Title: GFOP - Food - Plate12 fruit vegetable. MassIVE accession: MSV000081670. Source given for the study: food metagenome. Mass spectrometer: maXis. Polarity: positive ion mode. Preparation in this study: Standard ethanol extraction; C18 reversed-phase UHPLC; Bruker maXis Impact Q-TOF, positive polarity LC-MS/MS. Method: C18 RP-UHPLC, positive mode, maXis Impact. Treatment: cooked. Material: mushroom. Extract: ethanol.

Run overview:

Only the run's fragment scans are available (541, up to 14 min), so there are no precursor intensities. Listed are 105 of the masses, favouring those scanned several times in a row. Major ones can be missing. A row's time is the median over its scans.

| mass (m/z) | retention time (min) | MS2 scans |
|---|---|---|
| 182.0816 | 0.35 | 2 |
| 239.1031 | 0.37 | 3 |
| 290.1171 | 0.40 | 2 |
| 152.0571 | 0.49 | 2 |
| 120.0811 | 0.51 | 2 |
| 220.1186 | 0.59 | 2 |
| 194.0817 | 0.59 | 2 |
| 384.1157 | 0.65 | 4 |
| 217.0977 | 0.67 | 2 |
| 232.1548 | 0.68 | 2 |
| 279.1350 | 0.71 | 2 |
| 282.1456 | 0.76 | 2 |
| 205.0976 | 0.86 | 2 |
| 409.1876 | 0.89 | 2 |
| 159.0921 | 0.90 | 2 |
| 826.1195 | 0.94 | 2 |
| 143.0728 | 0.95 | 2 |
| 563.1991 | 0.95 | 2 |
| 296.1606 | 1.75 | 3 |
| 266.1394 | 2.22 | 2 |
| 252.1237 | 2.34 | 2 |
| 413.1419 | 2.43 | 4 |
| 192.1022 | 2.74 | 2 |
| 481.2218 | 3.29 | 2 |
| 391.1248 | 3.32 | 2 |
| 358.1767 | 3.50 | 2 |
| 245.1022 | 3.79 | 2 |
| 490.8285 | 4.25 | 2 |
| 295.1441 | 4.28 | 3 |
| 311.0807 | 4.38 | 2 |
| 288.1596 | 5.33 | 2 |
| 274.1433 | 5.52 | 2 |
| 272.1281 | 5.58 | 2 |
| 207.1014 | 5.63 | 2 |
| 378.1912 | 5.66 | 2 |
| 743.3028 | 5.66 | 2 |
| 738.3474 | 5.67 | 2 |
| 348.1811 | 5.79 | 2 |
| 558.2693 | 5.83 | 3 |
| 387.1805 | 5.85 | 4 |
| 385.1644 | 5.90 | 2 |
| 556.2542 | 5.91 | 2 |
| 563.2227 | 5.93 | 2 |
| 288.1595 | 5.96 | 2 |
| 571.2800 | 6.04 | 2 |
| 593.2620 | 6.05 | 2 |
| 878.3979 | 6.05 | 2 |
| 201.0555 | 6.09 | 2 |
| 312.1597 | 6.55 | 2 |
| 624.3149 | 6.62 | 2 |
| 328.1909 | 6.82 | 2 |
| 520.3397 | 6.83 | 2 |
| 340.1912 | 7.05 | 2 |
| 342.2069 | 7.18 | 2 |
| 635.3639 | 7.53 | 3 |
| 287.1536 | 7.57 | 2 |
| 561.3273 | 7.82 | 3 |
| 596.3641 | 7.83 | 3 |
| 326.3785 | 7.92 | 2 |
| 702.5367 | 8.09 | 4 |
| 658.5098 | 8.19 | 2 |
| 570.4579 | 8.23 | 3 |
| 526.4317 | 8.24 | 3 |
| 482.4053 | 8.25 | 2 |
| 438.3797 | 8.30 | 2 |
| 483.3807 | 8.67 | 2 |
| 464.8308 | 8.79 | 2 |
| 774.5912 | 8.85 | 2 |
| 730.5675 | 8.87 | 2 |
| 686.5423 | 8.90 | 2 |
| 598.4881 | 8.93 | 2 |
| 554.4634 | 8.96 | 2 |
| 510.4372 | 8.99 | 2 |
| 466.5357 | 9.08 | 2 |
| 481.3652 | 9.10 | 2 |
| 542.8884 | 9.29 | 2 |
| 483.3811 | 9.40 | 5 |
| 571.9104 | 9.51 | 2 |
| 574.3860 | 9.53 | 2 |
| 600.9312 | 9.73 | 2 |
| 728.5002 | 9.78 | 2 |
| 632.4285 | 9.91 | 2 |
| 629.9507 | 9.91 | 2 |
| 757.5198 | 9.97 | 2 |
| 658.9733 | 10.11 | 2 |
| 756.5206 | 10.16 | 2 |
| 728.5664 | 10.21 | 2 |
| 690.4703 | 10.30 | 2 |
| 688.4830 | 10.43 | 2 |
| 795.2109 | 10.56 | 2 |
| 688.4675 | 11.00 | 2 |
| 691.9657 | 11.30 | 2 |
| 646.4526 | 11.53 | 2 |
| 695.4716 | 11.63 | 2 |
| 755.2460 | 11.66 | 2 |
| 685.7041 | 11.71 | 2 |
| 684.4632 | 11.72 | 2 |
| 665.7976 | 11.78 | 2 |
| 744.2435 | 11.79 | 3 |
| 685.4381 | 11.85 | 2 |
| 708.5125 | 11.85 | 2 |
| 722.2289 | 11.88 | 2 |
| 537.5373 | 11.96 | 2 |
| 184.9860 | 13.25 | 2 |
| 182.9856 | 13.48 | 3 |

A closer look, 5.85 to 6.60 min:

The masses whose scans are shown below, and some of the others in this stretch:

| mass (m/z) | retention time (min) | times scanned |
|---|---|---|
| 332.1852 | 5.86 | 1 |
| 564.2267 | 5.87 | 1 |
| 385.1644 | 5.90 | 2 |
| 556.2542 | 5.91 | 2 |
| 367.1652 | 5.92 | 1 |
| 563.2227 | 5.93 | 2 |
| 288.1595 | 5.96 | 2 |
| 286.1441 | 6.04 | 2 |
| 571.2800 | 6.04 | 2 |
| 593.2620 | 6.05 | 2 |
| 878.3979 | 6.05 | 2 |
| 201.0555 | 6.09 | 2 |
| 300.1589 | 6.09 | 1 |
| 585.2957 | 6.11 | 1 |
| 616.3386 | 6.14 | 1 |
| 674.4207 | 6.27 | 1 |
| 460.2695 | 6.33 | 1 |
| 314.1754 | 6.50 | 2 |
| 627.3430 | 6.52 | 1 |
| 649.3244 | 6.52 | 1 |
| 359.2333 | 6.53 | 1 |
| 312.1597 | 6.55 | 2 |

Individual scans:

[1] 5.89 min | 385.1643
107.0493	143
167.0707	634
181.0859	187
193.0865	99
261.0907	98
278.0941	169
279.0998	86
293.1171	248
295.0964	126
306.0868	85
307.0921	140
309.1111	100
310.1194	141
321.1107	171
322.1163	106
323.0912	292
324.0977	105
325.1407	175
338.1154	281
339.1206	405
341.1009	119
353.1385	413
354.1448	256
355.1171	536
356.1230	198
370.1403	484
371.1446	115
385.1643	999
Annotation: Ion formula probably C22H25O6+. (p = 0.87).
Assigned peaks:
  m/z 107.0493 C7H7O+
  m/z 167.0707 C9H11O3+
  m/z 181.0859 C10H13O3+
  m/z 193.0865 C11H13O3+
  m/z 278.0941 C18H14O3+•
  m/z 293.1171 C19H17O3+ (loss of C3H8O3)
  m/z 295.0964 C18H15O4+ (loss of C4H10O2)
  m/z 309.1111 C19H17O4+ (loss of C3H8O2)
  m/z 310.1194 C19H18O4+•
  m/z 321.1107 C20H17O4+
  m/z 323.0912 C19H15O5+
  m/z 324.0977 C19H16O5+•
  m/z 338.1154 C20H18O5+•
  m/z 341.1009 C19H17O6+ (loss of C3H8)
  m/z 353.1385 C21H21O5+ (loss of CH4O)
  m/z 354.1448 C21H22O5+•
  m/z 355.1171 C20H19O6+ (loss of C2H6)
  m/z 370.1403 C21H22O6+•
  m/z 385.1643 C22H25O6+ (precursor)

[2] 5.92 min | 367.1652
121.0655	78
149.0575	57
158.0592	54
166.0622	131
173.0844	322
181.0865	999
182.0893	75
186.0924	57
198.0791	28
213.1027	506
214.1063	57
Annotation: Ion formula probably C21H23N2O4+. (p = 0.67).
Assigned peaks:
  m/z 121.0655 C8H9O+
  m/z 166.0622 C9H10O3+•
  m/z 173.0844 C11H11NO+•
  m/z 181.0865 C10H13O3+
  m/z 186.0924 C12H12NO+
  m/z 213.1027 C13H13N2O+

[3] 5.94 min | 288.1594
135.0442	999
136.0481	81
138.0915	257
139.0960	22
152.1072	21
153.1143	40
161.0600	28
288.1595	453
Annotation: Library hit: Piperanine; C17H21NO3; [M+H]+; O=C(C=CCCc1ccc2c(c1)OCO2)N1CCCCC1. Regioisomers cannot be ruled out by MS2.
Assigned peaks:
  m/z 135.0442 C8H7O2+ methylenedioxybenzyl or methoxybenzoyl
  m/z 138.0915 C8H12NO+ from *C=CC(=O)N1CCCCC1
  m/z 152.1072 C9H14NO+ from *CC=CC(=O)N1CCCCC1
  m/z 161.0600 C10H9O2+
  m/z 288.1595 C17H22NO3+ (precursor)

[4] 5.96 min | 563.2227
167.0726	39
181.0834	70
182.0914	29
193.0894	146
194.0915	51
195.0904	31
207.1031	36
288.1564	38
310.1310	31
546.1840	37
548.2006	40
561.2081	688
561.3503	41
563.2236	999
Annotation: Ion formula probably C40H27N4+.

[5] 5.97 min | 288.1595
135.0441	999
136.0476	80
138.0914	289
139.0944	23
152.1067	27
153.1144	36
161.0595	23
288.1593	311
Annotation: [M+H]+, C17H21NO3, O=C(C=CCCc1ccc2c(c1)OCO2)N1CCCCC1, Piperanine [level 2].
Assigned peaks:
  m/z 135.0441 C8H7O2+ methylenedioxybenzyl or methoxybenzoyl
  m/z 138.0914 C8H12NO+ from *C=CC(=O)N1CCCCC1
  m/z 152.1067 C9H14NO+ from *CC=CC(=O)N1CCCCC1
  m/z 161.0595 C10H9O2+
  m/z 288.1593 C17H22NO3+ (precursor)

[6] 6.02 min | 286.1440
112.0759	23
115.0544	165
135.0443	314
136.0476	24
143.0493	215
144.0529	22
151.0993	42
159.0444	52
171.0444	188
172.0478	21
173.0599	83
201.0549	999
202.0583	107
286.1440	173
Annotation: Putatively Piperine (C17H19NO3, [M+H]+): O=C(C=CC=Cc1ccc2c(c1)OCO2)N1CCCCC1 A positional isomer or stereoisomer could give the same spectrum. Belongs to Alkaloids and derivatives.
Assigned peaks:
  m/z 112.0759 C6H10NO+ from *C(=O)N1CCCCC1
  m/z 115.0544 C9H7+
  m/z 135.0443 C8H7O2+
  m/z 143.0493 C10H7O+
  m/z 159.0444 C10H7O2+
  m/z 171.0444 C11H7O2+
  m/z 173.0599 C11H9O2+ from *C=CC=Cc1ccc2c(c1)OCO2
  m/z 201.0549 C12H9O3+ from *C(=O)C=CC=Cc1ccc2c(c1)OCO2
  m/z 286.1440 C17H20NO3+ (precursor)

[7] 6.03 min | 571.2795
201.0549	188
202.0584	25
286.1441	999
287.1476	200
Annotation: Elutes with scan 6, and the two masses fit one molecule, C17H19NO3, as [M+H]+ there and [2M+H]+ here. So this ion is probably C34H39N2O6+.
Assigned peaks:
  m/z 201.0549 C12H9O3+
  m/z 286.1441 C17H20NO3+

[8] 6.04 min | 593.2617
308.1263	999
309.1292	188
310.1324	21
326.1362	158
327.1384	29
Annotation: Appears at about the same time as scan 6, and together they fit one molecule, C17H19NO3, as [M+H]+ there and [2M+Na]+ here. That would make the ion C34H38N2NaO6+.
Assigned peaks:
  m/z 308.1263 C17H19NNaO3+
  m/z 326.1362 C17H21NNaO4+

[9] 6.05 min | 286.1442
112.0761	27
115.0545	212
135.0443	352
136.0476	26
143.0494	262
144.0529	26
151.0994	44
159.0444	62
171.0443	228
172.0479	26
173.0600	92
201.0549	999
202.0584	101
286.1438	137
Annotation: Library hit: Piperine; C17H19NO3; [M+H]+; O=C(C=CC=Cc1ccc2c(c1)OCO2)N1CCCCC1. (Alkaloids and derivatives).
Assigned peaks:
  m/z 112.0761 C6H10NO+ from *C(=O)N1CCCCC1
  m/z 115.0545 C9H7+
  m/z 135.0443 C8H7O2+
  m/z 143.0494 C10H7O+
  m/z 159.0444 C10H7O2+
  m/z 171.0443 C11H7O2+
  m/z 173.0600 C11H9O2+ from *C=CC=Cc1ccc2c(c1)OCO2
  m/z 201.0549 C12H9O3+ from *C(=O)C=CC=Cc1ccc2c(c1)OCO2
  m/z 286.1438 C17H20NO3+ (precursor)

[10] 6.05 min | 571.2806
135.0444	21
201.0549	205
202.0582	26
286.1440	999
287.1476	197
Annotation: Elutes with scan 6, and together they fit one molecule, C17H19NO3, as [M+H]+ there and [2M+H]+ here. That would make the ion C34H39N2O6+.
Assigned peaks:
  m/z 201.0549 C12H9O3+
  m/z 286.1440 C17H20NO3+

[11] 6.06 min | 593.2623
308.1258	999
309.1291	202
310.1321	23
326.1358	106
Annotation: Elutes with scan 6, and the two masses fit one molecule, C17H19NO3, as [M+H]+ there and [2M+Na]+ here. The ion is then C34H38N2NaO6+.
Assigned peaks:
  m/z 308.1258 C17H19NNaO3+
  m/z 326.1358 C17H21NNaO4+

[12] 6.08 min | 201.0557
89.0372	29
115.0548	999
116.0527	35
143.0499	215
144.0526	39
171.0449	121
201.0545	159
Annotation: The ion is C12H9O3+. (p = 1.00). Likely class: Benzodioxoles.
Assigned peaks:
  m/z 115.0548 C9H7+ (loss of C3H2O3)
  m/z 143.0499 C10H7O+ (loss of C2H2O2)
  m/z 171.0449 C11H7O2+ (loss of CH2O)
  m/z 201.0545 C12H9O3+ (precursor)

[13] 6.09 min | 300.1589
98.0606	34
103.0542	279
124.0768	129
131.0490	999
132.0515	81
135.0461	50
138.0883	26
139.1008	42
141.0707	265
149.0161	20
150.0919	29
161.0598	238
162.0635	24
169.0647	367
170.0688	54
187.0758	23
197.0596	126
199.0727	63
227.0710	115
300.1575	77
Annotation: Ion C18H22NO3+, likely [M+H]+ of C18H21NO3; structure open. (p = 0.99). Likely class: Benzodioxoles.
Assigned peaks:
  m/z 103.0542 C8H7+
  m/z 124.0768 C7H10NO+
  m/z 131.0490 C9H7O+
  m/z 141.0707 C11H9+
  m/z 161.0598 C10H9O2+
  m/z 169.0647 C12H9O+
  m/z 197.0596 C13H9O2+
  m/z 227.0710 C14H11O3+ (loss of C4H11N)
  m/z 300.1575 C18H22NO3+ (precursor)

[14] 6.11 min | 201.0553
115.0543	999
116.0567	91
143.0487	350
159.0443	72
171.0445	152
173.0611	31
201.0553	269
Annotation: The ion is C12H9O3+. (p = 1.00).
Assigned peaks:
  m/z 115.0543 C9H7+ (loss of C3H2O3)
  m/z 143.0487 C10H7O+ (loss of C2H2O2)
  m/z 159.0443 C10H7O2+ (loss of C2H2O)
  m/z 171.0445 C11H7O2+ (loss of CH2O)
  m/z 201.0553 C12H9O3+ (precursor)

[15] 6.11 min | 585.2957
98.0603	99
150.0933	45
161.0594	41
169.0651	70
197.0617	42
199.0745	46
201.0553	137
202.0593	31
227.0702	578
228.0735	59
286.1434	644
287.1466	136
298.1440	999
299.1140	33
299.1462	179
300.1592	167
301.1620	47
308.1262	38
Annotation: The ion is C35H41N2O6+. (p = 0.93). Likely class: Benzodioxoles.
Assigned peaks:
  m/z 98.0603 C5H8NO+
  m/z 161.0594 C10H9O2+
  m/z 169.0651 C12H9O+
  m/z 199.0745 C13H11O2+
  m/z 201.0553 C12H9O3+
  m/z 227.0702 C14H11O3+
  m/z 286.1434 C17H20NO3+
  m/z 298.1440 C18H20NO3+
  m/z 300.1592 C18H22NO3+

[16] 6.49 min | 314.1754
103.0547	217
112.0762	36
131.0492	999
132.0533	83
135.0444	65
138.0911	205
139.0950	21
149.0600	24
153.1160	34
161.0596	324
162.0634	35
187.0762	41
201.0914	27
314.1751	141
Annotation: The ion is C19H24NO3+. (p = 1.00). Likely class: Benzodioxoles.
Assigned peaks:
  m/z 103.0547 C8H7+
  m/z 131.0492 C9H7O+
  m/z 135.0444 C8H7O2+
  m/z 138.0911 C8H12NO+
  m/z 161.0596 C10H9O2+
  m/z 187.0762 C12H11O2+
  m/z 314.1751 C19H24NO3+ (precursor)

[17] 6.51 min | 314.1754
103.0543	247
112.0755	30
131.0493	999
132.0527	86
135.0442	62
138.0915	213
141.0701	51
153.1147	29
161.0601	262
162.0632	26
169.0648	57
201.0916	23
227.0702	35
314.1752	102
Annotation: The ion is C19H24NO3+. (p = 1.00). Likely class: Benzodioxoles.
Assigned peaks:
  m/z 103.0543 C8H7+
  m/z 131.0493 C9H7O+
  m/z 135.0442 C8H7O2+
  m/z 138.0915 C8H12NO+
  m/z 141.0701 C11H9+
  m/z 161.0601 C10H9O2+
  m/z 169.0648 C12H9O+
  m/z 314.1752 C19H24NO3+ (precursor)

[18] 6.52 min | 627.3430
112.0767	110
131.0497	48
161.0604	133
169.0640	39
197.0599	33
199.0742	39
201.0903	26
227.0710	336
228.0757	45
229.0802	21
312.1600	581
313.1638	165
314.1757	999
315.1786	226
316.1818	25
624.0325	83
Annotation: The ion is C38H47N2O6+. (p = 0.94).
Assigned peaks:
  m/z 112.0767 C6H10NO+
  m/z 131.0497 C9H7O+
  m/z 161.0604 C10H9O2+
  m/z 227.0710 C14H11O3+
  m/z 312.1600 C19H22NO3+
  m/z 314.1757 C19H24NO3+

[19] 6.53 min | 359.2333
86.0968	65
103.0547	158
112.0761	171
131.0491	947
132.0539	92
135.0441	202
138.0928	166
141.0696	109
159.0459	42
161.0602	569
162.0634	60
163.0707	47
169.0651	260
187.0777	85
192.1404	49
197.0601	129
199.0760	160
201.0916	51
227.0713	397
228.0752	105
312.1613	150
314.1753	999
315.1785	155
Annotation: Neutral losses: C2H7N to 314.1753. Low-mass fragments fit 141.0696 C11H9+, 112.0761 C6H10NO+, 103.0547 C8H7+, 86.0968 C5H12N+. Candidate ion formulas, none certain: C21H31N2O3+ 0.27.

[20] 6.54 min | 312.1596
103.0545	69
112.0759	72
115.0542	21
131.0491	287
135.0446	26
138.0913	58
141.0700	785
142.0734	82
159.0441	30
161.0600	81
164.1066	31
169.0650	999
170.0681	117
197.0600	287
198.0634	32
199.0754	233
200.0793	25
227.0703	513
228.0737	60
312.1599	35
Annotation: The ion is C19H22NO3+. (p = 1.00). Likely class: Benzodioxoles.
Assigned peaks:
  m/z 103.0545 C8H7+
  m/z 112.0759 C6H10NO+
  m/z 131.0491 C9H7O+
  m/z 138.0913 C8H12NO+
  m/z 141.0700 C11H9+
  m/z 161.0600 C10H9O2+
  m/z 169.0650 C12H9O+
  m/z 197.0600 C13H9O2+
  m/z 199.0754 C13H11O2+
  m/z 227.0703 C14H11O3+ (loss of C5H11N)
  m/z 312.1599 C19H22NO3+ (precursor)

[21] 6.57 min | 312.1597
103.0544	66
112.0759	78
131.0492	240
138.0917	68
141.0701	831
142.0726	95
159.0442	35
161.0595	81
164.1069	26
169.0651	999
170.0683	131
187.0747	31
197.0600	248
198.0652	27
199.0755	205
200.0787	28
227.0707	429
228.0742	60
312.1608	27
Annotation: The ion is C19H22NO3+. (p = 1.00). Likely class: Benzodioxoles.
Assigned peaks:
  m/z 103.0544 C8H7+
  m/z 112.0759 C6H10NO+
  m/z 131.0492 C9H7O+
  m/z 138.0917 C8H12NO+
  m/z 141.0701 C11H9+
  m/z 161.0595 C10H9O2+
  m/z 169.0651 C12H9O+
  m/z 197.0600 C13H9O2+
  m/z 199.0755 C13H11O2+
  m/z 227.0707 C14H11O3+ (loss of C5H11N)
  m/z 312.1608 C19H22NO3+ (precursor)

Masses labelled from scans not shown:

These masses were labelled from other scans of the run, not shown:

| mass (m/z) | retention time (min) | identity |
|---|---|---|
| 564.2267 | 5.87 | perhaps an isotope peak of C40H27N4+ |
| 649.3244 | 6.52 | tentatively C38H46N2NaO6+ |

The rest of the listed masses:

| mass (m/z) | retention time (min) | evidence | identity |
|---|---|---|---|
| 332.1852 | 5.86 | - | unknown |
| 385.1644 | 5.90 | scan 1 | tentatively C22H25O6+ |
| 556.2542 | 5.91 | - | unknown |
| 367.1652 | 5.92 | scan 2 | tentatively C21H23N2O4+ |
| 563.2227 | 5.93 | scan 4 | tentatively C40H27N4+ |
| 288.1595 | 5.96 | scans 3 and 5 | putatively Piperanine, C17H21NO3 [M+H]+ |
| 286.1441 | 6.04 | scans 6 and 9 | putatively Piperine, C17H19NO3 [M+H]+ |
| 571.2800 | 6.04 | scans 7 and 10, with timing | probably [2M+H]+ of the molecule that gives 286.1441 (putatively Piperine) |
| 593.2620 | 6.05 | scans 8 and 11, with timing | probably [2M+Na]+ of the molecule that gives 286.1441 (putatively Piperine) |
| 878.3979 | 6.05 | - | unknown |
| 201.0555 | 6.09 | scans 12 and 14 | C12H9O3+ |
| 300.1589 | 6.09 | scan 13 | probably C18H21NO3 [M+H]+ |
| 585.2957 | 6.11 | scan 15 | C35H41N2O6+ |
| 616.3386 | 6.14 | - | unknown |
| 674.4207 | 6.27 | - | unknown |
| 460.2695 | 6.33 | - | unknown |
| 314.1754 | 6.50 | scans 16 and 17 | C19H24NO3+ |
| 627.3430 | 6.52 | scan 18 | C38H47N2O6+ |
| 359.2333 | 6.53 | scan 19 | unknown |
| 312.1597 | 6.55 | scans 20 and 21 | C19H22NO3+ |

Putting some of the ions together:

- At 6.04 min, 3 masses probably come from one molecule, putatively Piperine (C17H19NO3): 286.1441 [M+H]+, 571.2800 [2M+H]+ and 593.2620 [2M+Na]+.